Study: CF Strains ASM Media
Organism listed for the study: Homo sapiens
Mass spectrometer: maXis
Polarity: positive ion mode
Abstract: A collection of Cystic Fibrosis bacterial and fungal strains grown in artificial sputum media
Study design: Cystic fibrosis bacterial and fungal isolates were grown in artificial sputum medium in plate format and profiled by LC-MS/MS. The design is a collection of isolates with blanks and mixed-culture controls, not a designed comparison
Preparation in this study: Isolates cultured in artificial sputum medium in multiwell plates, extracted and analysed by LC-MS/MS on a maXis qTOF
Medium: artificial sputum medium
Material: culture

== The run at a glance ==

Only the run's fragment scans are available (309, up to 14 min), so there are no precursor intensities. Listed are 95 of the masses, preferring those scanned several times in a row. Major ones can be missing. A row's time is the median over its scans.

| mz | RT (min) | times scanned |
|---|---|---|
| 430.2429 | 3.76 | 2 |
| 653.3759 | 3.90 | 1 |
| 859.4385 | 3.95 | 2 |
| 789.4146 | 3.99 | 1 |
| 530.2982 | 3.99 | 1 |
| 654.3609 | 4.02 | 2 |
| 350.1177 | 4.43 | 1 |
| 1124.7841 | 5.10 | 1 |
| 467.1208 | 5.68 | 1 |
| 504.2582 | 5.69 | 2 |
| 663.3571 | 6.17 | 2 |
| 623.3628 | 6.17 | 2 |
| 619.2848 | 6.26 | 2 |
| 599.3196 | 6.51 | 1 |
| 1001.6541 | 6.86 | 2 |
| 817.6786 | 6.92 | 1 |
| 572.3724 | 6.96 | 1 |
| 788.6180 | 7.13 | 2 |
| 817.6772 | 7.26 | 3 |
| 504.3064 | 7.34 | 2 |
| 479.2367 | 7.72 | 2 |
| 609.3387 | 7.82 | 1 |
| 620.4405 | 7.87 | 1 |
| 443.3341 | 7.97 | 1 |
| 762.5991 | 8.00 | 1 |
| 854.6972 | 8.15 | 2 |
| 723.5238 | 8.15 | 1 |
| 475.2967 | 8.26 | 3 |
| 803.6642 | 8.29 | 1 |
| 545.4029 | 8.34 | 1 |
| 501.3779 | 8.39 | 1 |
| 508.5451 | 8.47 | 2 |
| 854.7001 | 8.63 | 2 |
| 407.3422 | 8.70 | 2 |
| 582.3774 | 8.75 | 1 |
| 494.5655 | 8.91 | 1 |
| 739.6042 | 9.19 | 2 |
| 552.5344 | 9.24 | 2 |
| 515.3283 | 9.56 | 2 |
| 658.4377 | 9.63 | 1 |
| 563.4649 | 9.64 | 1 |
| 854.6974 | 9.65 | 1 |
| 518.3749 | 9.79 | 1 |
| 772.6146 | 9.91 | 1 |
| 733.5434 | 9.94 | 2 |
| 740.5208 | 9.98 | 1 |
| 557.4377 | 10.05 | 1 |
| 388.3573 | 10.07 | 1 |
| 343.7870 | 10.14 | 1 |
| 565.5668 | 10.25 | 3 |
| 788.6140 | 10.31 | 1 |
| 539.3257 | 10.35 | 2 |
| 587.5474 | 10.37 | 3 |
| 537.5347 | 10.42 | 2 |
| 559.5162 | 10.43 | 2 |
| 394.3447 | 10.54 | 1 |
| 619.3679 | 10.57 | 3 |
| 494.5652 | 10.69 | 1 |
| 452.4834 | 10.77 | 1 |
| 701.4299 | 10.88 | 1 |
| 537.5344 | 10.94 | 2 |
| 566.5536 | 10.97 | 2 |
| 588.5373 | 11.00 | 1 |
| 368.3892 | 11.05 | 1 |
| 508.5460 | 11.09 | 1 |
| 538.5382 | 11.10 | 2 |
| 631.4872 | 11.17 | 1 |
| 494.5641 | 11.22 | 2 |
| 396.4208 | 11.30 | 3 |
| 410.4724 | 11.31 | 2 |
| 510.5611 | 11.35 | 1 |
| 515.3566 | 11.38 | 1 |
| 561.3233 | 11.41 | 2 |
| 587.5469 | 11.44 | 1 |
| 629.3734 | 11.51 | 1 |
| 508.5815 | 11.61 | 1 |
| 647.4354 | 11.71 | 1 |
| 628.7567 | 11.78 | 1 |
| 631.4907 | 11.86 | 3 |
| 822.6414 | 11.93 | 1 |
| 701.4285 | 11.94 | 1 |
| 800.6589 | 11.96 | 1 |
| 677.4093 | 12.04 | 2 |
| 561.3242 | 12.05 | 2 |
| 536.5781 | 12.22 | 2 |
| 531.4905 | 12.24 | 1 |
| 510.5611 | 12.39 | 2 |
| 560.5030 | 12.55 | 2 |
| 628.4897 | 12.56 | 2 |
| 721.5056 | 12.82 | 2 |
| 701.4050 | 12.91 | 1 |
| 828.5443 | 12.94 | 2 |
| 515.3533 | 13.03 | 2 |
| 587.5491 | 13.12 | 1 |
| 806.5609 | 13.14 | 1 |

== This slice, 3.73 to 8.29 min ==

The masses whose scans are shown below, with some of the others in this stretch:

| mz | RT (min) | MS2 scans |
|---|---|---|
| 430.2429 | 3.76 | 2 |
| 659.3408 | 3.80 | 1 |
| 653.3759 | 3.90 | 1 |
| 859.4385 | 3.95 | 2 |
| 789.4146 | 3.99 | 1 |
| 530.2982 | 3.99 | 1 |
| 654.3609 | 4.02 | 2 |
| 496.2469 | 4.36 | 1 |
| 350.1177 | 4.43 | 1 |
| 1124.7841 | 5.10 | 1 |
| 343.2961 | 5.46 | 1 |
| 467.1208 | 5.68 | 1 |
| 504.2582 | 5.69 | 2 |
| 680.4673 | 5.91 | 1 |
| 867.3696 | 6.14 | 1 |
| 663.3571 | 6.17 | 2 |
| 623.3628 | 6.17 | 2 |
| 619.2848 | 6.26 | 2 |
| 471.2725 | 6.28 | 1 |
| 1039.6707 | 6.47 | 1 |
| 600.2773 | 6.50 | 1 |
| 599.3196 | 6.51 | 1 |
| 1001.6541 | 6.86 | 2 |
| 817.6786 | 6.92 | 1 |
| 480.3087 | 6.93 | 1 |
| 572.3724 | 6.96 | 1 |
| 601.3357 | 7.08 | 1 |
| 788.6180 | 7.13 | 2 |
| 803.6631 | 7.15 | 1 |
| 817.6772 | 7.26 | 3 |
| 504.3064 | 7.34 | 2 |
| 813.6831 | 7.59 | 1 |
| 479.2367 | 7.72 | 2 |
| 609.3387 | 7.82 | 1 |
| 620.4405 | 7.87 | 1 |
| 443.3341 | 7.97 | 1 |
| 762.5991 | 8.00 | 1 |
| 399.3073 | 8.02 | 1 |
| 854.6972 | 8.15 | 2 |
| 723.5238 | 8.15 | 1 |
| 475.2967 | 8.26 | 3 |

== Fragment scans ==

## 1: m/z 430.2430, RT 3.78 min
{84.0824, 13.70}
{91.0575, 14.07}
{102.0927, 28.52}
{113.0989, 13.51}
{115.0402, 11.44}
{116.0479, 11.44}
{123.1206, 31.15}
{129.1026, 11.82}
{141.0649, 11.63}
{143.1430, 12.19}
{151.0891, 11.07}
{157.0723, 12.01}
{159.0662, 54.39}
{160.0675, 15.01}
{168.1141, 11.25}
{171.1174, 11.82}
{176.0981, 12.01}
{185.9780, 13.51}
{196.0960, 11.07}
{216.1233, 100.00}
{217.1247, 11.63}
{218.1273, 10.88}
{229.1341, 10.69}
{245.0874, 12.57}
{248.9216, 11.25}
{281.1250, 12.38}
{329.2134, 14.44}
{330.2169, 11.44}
Best ion formula, uncertain: C21H36NO8+. This scan alone may not settle the call.
Fragment ions:
  281.1250 C11H21O8+
  216.1233 C10H18NO4+
  196.0960 C10H14NO3+
  171.1174 C13H15+
  159.0662 C7H11O4+
  143.1430 C9H19O+
  115.0402 C5H7O3+
  102.0927 C5H12NO+

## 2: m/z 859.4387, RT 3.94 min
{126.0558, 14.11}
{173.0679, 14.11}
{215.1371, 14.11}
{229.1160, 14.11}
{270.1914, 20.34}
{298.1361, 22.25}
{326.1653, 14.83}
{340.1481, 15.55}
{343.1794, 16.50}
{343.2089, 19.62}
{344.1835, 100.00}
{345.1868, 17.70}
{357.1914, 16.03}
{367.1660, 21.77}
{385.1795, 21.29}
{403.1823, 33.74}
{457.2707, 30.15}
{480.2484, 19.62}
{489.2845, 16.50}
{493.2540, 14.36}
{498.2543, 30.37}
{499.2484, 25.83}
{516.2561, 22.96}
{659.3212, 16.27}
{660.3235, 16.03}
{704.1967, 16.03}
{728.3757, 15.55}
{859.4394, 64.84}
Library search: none. No confident formula. By mass alone: 126.0558 C6H8NO2+.

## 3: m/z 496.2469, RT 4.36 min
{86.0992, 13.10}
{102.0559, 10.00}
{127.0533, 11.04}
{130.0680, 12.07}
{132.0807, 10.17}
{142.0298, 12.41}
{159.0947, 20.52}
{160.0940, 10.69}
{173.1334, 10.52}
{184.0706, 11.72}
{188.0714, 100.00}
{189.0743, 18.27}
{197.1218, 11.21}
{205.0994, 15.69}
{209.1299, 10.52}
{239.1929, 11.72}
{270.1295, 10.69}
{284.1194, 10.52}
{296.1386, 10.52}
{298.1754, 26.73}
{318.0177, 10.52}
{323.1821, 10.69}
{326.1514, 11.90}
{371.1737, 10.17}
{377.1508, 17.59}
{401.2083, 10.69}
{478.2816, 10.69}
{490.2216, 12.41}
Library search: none. No confident formula. By mass alone: 173.1334 C13H17+, 132.0807 C9H10N+, 102.0559 C4H8NO2+.

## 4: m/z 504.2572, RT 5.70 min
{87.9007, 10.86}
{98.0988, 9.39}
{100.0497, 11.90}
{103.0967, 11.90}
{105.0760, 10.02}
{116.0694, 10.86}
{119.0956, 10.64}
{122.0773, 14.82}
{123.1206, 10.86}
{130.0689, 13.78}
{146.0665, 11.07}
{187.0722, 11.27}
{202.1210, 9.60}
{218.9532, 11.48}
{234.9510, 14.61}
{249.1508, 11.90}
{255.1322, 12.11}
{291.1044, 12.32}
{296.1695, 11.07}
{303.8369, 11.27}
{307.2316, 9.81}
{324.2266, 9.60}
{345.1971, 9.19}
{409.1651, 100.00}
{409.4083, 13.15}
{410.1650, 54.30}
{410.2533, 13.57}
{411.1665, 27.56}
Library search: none. No confident formula. By mass alone: 116.0694 C5H10NO2+, 103.0967 C3H11N4+, 100.0497 C3H6N3O+.

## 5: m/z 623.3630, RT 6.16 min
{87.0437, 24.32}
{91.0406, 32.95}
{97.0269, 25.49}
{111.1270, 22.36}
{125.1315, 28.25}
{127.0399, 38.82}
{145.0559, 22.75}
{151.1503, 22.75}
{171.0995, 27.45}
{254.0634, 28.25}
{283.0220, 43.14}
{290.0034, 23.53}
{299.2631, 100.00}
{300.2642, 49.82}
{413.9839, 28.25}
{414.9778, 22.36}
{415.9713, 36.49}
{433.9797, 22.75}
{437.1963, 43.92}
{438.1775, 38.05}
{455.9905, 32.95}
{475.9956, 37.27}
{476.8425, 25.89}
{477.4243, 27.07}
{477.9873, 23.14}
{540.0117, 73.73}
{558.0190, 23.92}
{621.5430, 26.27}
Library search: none. No confident formula. By mass alone: 125.1315 C9H17+, 87.0437 C4H7O2+.

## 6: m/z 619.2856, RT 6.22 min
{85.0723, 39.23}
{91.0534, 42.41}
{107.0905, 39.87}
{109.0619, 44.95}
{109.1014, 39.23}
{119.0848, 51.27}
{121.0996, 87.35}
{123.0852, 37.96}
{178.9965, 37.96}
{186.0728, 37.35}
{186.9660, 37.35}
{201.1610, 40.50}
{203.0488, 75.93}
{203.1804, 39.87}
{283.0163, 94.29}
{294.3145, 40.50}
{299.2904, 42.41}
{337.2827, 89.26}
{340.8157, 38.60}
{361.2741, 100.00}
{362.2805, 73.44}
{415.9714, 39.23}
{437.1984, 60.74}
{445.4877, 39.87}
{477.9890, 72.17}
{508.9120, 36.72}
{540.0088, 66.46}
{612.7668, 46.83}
Best ion formula, uncertain: C27H49NaO12P+. This ion alone may not settle the call. Much of the strong signal is not assigned to this ion.

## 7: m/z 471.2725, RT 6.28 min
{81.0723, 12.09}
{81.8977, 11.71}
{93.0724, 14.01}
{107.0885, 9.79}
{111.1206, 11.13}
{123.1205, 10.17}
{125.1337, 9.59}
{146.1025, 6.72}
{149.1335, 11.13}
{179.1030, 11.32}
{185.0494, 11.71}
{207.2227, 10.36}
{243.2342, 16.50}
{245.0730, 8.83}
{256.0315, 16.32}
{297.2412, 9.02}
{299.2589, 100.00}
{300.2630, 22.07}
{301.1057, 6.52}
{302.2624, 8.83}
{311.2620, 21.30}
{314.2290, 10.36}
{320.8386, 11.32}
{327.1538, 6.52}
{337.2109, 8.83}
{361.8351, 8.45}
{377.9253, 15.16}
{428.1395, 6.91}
Tentatively the lipid LPG 15:0 (C21H43O9P, [M+H]+).

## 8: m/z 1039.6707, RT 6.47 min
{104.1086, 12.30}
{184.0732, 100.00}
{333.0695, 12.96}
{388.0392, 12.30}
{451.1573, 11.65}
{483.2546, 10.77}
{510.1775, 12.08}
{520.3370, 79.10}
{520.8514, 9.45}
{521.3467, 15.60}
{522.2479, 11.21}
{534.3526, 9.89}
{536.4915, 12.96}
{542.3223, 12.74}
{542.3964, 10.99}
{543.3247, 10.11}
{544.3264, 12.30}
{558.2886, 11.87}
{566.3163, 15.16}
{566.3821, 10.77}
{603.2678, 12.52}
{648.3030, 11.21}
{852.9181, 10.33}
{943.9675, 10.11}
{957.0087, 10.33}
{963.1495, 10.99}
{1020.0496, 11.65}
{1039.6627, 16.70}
Ion formula C52H101N2O14P2+; adduct and structure open. This ion alone may not settle the call. Much of the strong signal is not assigned to this ion.

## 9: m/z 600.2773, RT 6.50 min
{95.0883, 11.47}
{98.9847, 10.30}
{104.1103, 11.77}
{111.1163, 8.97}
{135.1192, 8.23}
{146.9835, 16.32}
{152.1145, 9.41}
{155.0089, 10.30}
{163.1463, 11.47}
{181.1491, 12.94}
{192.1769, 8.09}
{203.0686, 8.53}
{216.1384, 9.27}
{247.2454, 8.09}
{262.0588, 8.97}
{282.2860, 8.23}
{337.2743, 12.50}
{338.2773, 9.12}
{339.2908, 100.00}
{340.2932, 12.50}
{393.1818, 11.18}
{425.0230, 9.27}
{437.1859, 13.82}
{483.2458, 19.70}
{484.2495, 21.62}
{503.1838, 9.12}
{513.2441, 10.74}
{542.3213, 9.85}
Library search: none. No confident formula. By mass alone: 111.1163 C8H15+.

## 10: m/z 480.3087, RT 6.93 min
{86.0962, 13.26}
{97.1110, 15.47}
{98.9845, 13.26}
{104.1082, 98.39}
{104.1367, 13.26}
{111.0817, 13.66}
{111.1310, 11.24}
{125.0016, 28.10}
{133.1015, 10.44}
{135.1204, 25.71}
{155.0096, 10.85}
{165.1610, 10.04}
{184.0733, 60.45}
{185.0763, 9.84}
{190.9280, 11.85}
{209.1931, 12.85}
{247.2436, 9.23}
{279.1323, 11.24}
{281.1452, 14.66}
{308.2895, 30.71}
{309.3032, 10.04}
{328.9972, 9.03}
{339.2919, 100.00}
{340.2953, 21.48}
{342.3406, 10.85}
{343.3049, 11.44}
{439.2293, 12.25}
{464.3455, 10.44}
Ion formula C23H47NO7P+; adduct and structure open. Class: Glycerophospholipids.
Fragment ions:
  339.2919 C21H39O3+
  247.2436 C18H31+
  184.0733 C5H15NO4P+
  155.0096 C3H8O5P+
  133.1015 C10H13+
  111.0817 C7H11O+
  104.1082 C5H14NO+
  98.9845 H4O4P+
  86.0962 C5H12N+

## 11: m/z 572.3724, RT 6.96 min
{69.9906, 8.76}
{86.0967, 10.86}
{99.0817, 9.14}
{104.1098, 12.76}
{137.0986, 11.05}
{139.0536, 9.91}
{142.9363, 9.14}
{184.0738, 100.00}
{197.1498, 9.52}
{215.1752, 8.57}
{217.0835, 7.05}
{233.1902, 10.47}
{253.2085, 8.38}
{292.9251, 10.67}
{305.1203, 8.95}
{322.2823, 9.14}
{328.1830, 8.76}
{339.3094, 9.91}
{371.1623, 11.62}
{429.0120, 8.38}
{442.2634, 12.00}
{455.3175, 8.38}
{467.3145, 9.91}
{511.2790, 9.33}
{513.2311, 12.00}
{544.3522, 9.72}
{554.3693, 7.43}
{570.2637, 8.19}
Ion formula C30H55NO7P+; adduct and structure open. Class: Glycerophospholipids.
Fragment ions:
  455.3175 C29H43O4+
  371.1623 C18H28O6P+
  233.1902 C16H25O+
  217.0835 C6H18O6P+
  184.0738 C5H15NO4P+
  139.0536 C11H7+
  99.0817 C6H11O+
  86.0967 C5H12N+

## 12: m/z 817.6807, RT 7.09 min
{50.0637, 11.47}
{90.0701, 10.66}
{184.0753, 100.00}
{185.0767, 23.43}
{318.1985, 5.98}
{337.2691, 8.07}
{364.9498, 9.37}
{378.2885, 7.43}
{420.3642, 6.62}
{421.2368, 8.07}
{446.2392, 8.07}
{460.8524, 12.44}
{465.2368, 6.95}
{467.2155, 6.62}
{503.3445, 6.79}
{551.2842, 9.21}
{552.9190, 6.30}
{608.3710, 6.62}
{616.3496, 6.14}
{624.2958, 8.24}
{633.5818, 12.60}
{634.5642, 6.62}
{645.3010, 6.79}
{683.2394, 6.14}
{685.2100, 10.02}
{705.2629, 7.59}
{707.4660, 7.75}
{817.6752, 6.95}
Tentatively the lipid PC O-38:2 (C46H90NO7P, [M+NH4]+).
Fragment ions:
  817.6752 C46H94N2O7P+ (precursor)
  420.3642 C30H46N+
  184.0753 C12H10NO+

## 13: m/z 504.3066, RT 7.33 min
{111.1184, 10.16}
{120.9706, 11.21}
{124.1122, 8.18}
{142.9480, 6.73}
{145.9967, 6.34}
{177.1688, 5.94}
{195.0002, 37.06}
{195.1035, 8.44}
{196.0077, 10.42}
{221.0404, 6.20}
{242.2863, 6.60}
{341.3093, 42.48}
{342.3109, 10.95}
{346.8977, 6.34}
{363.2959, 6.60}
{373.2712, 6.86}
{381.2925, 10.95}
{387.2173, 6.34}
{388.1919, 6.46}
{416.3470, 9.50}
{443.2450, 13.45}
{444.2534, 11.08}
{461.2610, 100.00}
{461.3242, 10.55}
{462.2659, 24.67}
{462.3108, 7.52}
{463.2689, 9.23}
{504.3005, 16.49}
Probably LPE 18:0, C23H48NO7P, as [M+Na]+.

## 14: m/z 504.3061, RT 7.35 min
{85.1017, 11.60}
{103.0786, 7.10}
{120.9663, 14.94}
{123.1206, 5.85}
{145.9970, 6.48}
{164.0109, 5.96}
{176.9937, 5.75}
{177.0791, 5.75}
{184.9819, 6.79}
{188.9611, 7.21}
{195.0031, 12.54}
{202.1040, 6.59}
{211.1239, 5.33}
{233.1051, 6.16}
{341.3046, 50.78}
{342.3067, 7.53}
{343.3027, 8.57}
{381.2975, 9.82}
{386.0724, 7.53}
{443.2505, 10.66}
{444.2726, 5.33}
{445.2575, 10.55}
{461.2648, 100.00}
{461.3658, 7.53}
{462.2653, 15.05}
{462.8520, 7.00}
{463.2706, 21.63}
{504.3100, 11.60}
[M+Na]+ of C23H48NO7P. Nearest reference: LPE 18:0; the fit is partial. The spectrum gives chain length, not branching or attachment site.
Fragment ions:
  504.3100 C23H48NNaO7P+ (precursor)
  461.2648 C21H43NaO7P+ loss of C2H5N
  443.2505 C21H41NaO6P+ loss of C2H7NO
  381.2975 C21H42NaO4+
  341.3046 C21H41O3+
  195.0031 C3H9NaO6P+
  145.9970 C2H6NNaO3P+

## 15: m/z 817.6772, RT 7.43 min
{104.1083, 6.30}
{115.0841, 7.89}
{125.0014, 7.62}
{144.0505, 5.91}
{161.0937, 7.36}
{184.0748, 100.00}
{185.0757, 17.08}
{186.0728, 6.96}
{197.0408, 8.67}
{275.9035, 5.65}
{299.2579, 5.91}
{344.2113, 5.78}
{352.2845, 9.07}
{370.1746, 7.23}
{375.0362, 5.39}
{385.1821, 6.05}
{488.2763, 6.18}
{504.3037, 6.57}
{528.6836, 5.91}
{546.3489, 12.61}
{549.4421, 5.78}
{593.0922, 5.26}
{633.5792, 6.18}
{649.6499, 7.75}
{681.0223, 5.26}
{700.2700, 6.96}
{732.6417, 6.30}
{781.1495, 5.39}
Best ion formula, uncertain: C46H94N2O7P+. Class: Glycerophospholipids.
Fragment ions:
  549.4421 C29H62N2O5P+
  352.2845 C21H38NO3+
  299.2579 C18H35O3+
  104.1083 C5H14NO+

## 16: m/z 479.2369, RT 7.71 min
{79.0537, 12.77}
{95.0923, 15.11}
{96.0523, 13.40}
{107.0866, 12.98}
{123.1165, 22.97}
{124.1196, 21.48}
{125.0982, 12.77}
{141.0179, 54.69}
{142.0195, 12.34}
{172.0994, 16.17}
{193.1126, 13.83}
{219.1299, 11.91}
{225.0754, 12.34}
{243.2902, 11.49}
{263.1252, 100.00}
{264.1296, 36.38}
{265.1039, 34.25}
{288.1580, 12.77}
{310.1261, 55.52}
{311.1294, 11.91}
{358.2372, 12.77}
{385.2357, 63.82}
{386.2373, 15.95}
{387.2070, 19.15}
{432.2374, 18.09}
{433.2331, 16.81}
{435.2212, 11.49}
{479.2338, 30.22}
Likely formula C22H36N2O8 ([M+Na]+, ion C22H36N2NaO8+). This scan alone may not settle the call.
Fragment ions:
  479.2338 C22H36N2NaO8+ (precursor)
  433.2331 C21H34N2NaO6+ loss of CH2O2
  387.2070 C16H32N2NaO7+ loss of C6H4O
  385.2357 C19H33N2O6+ loss of C3H3NaO2
  358.2372 C20H33NNaO3+
  225.0754 C11H13O5+
  141.0179 C6H5O4+
  123.1165 C9H15+
  107.0866 C8H11+
  79.0537 C6H7+

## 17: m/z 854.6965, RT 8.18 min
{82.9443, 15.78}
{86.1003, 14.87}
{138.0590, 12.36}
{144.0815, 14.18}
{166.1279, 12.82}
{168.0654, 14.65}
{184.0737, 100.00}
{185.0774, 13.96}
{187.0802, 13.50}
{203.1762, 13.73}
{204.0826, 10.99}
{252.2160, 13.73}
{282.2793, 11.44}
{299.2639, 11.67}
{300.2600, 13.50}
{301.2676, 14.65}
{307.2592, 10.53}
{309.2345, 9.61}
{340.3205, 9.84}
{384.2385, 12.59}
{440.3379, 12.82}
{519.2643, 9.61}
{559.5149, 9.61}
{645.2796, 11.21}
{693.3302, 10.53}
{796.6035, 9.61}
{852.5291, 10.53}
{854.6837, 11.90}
[M+H]+ of PC O-42:3, C50H96NO7P (rule-based lipid annotation).
Fragment ions:
  340.3205 C21H42NO2+
  282.2793 C18H36NO+
  204.0826 C15H10N+
  184.0737 C5H15NO4P+
  168.0654 C8H10NO3+
  144.0815 C10H10N+

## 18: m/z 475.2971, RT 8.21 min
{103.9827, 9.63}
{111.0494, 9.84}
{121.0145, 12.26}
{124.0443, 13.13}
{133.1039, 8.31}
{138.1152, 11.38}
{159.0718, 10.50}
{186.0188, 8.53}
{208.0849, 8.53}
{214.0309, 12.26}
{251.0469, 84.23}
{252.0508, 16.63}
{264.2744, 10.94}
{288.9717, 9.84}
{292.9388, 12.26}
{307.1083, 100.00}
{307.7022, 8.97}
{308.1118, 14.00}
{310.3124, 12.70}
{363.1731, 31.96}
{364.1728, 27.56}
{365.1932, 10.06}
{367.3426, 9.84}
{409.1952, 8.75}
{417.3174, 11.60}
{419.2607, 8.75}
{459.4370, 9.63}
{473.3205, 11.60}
Best ion formula, uncertain: C28H44O4P+.
Fragment ions:
  363.1731 C20H28O4P+
  307.1083 C16H20O4P+
  251.0469 C12H12O4P+
Structure candidates for C28H43O4P [M+H]+, most likely first:
  CC(C)(C)CC(C)(C)c1ccc(OP(=O)(O)Oc2ccc(C(C)(C)CC(C)(C)C)cc2)cc1 (0.29)
  bis(4-tert-butylphenyl) 2-ethylhexyl phosphate, CCCCC(CC)COP(=O)(Oc1ccc(C(C)(C)C)cc1)Oc1ccc(C(C)(C)C)cc1 (0.18)
  bis(2,4-ditert-butylphenyl) hydrogen phosphate, CC(C)(C)c1ccc(OP(=O)(O)Oc2ccc(C(C)(C)C)cc2C(C)(C)C)c(C(C)(C)C)c1 (0.09)
  bis(4-octylphenyl) hydrogen phosphate, CCCCCCCCc1ccc(OP(=O)(O)Oc2ccc(CCCCCCCC)cc2)cc1 (0.05)
  CC(C)C(c1ccc(OP(=O)(O)Oc2ccc(C(C(C)C)C(C)(C)C)cc2)cc1)C(C)(C)C (0.03)
  something else (0.36)

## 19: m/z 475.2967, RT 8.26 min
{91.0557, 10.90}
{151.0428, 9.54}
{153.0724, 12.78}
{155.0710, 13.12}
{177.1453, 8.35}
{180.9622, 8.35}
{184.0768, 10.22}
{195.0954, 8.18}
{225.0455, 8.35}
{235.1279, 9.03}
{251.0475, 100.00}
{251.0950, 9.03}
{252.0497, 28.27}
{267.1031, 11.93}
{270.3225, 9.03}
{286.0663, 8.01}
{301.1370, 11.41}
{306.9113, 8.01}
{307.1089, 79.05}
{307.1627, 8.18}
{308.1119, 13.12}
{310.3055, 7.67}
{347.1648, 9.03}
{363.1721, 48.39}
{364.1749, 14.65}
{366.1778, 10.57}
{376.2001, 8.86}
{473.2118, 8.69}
Likely formula C28H43O4P ([M+H]+, ion C28H44O4P+). This scan alone may not settle the call.
Fragment ions:
  363.1721 C20H28O4P+
  307.1089 C16H20O4P+
Structure candidates for C28H43O4P [M+H]+, most likely first:
  CC(C)(C)CC(C)(C)c1ccc(OP(=O)(O)Oc2ccc(C(C)(C)CC(C)(C)C)cc2)cc1 (0.24)
  bis(4-tert-butylphenyl) 2-ethylhexyl phosphate, CCCCC(CC)COP(=O)(Oc1ccc(C(C)(C)C)cc1)Oc1ccc(C(C)(C)C)cc1 (0.22)
  2-hexyldecyl diphenyl phosphate, CCCCCCCCC(CCCCCC)COP(=O)(Oc1ccccc1)Oc1ccccc1 (0.03)
  something else (0.51)

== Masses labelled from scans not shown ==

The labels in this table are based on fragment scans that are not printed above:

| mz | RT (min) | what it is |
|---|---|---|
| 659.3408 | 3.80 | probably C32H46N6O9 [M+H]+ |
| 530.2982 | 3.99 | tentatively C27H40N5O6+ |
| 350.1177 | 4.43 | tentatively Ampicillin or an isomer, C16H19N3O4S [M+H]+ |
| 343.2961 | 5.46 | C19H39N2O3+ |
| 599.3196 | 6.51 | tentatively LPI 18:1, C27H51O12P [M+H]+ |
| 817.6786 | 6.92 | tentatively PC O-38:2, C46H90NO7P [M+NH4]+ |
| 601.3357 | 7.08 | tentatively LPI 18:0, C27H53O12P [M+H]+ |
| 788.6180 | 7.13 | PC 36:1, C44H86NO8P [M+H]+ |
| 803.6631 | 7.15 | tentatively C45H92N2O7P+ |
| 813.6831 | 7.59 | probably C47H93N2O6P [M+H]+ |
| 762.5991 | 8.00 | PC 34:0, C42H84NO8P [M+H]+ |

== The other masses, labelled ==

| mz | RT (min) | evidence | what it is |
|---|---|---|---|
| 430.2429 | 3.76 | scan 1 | tentatively C21H36NO8+ |
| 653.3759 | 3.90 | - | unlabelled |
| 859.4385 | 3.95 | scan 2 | unlabelled |
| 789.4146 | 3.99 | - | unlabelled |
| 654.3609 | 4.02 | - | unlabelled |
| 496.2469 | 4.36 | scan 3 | unlabelled |
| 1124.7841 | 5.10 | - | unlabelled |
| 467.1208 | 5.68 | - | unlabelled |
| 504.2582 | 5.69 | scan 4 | unlabelled |
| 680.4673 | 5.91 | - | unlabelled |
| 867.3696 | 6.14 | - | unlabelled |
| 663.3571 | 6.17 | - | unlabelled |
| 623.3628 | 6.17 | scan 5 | unlabelled |
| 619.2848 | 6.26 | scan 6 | tentatively C27H49NaO12P+ (the spectrum may be mixed) |
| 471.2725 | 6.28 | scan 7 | tentatively LPG 15:0, C21H43O9P [M+H]+ |
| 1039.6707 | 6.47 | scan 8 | probably C52H101N2O14P2+ (the spectrum may be mixed) |
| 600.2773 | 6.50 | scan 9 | unlabelled |
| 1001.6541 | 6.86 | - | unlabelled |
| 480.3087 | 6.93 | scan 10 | C23H47NO7P+ |
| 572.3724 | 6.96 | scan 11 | C30H55NO7P+ |
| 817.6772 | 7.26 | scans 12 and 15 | tentatively PC O-38:2, C46H90NO7P [M+NH4]+ |
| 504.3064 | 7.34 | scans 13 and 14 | likely LPE 18:0, C23H48NO7P [M+Na]+ |
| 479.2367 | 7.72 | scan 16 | probably C22H36N2O8 [M+Na]+ |
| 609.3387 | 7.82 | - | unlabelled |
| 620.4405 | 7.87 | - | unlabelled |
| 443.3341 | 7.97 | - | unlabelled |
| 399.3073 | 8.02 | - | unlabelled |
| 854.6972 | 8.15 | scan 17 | PC O-42:3, C50H96NO7P [M+H]+ |
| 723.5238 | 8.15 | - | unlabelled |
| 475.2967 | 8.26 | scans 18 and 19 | probably C28H43O4P [M+H]+ |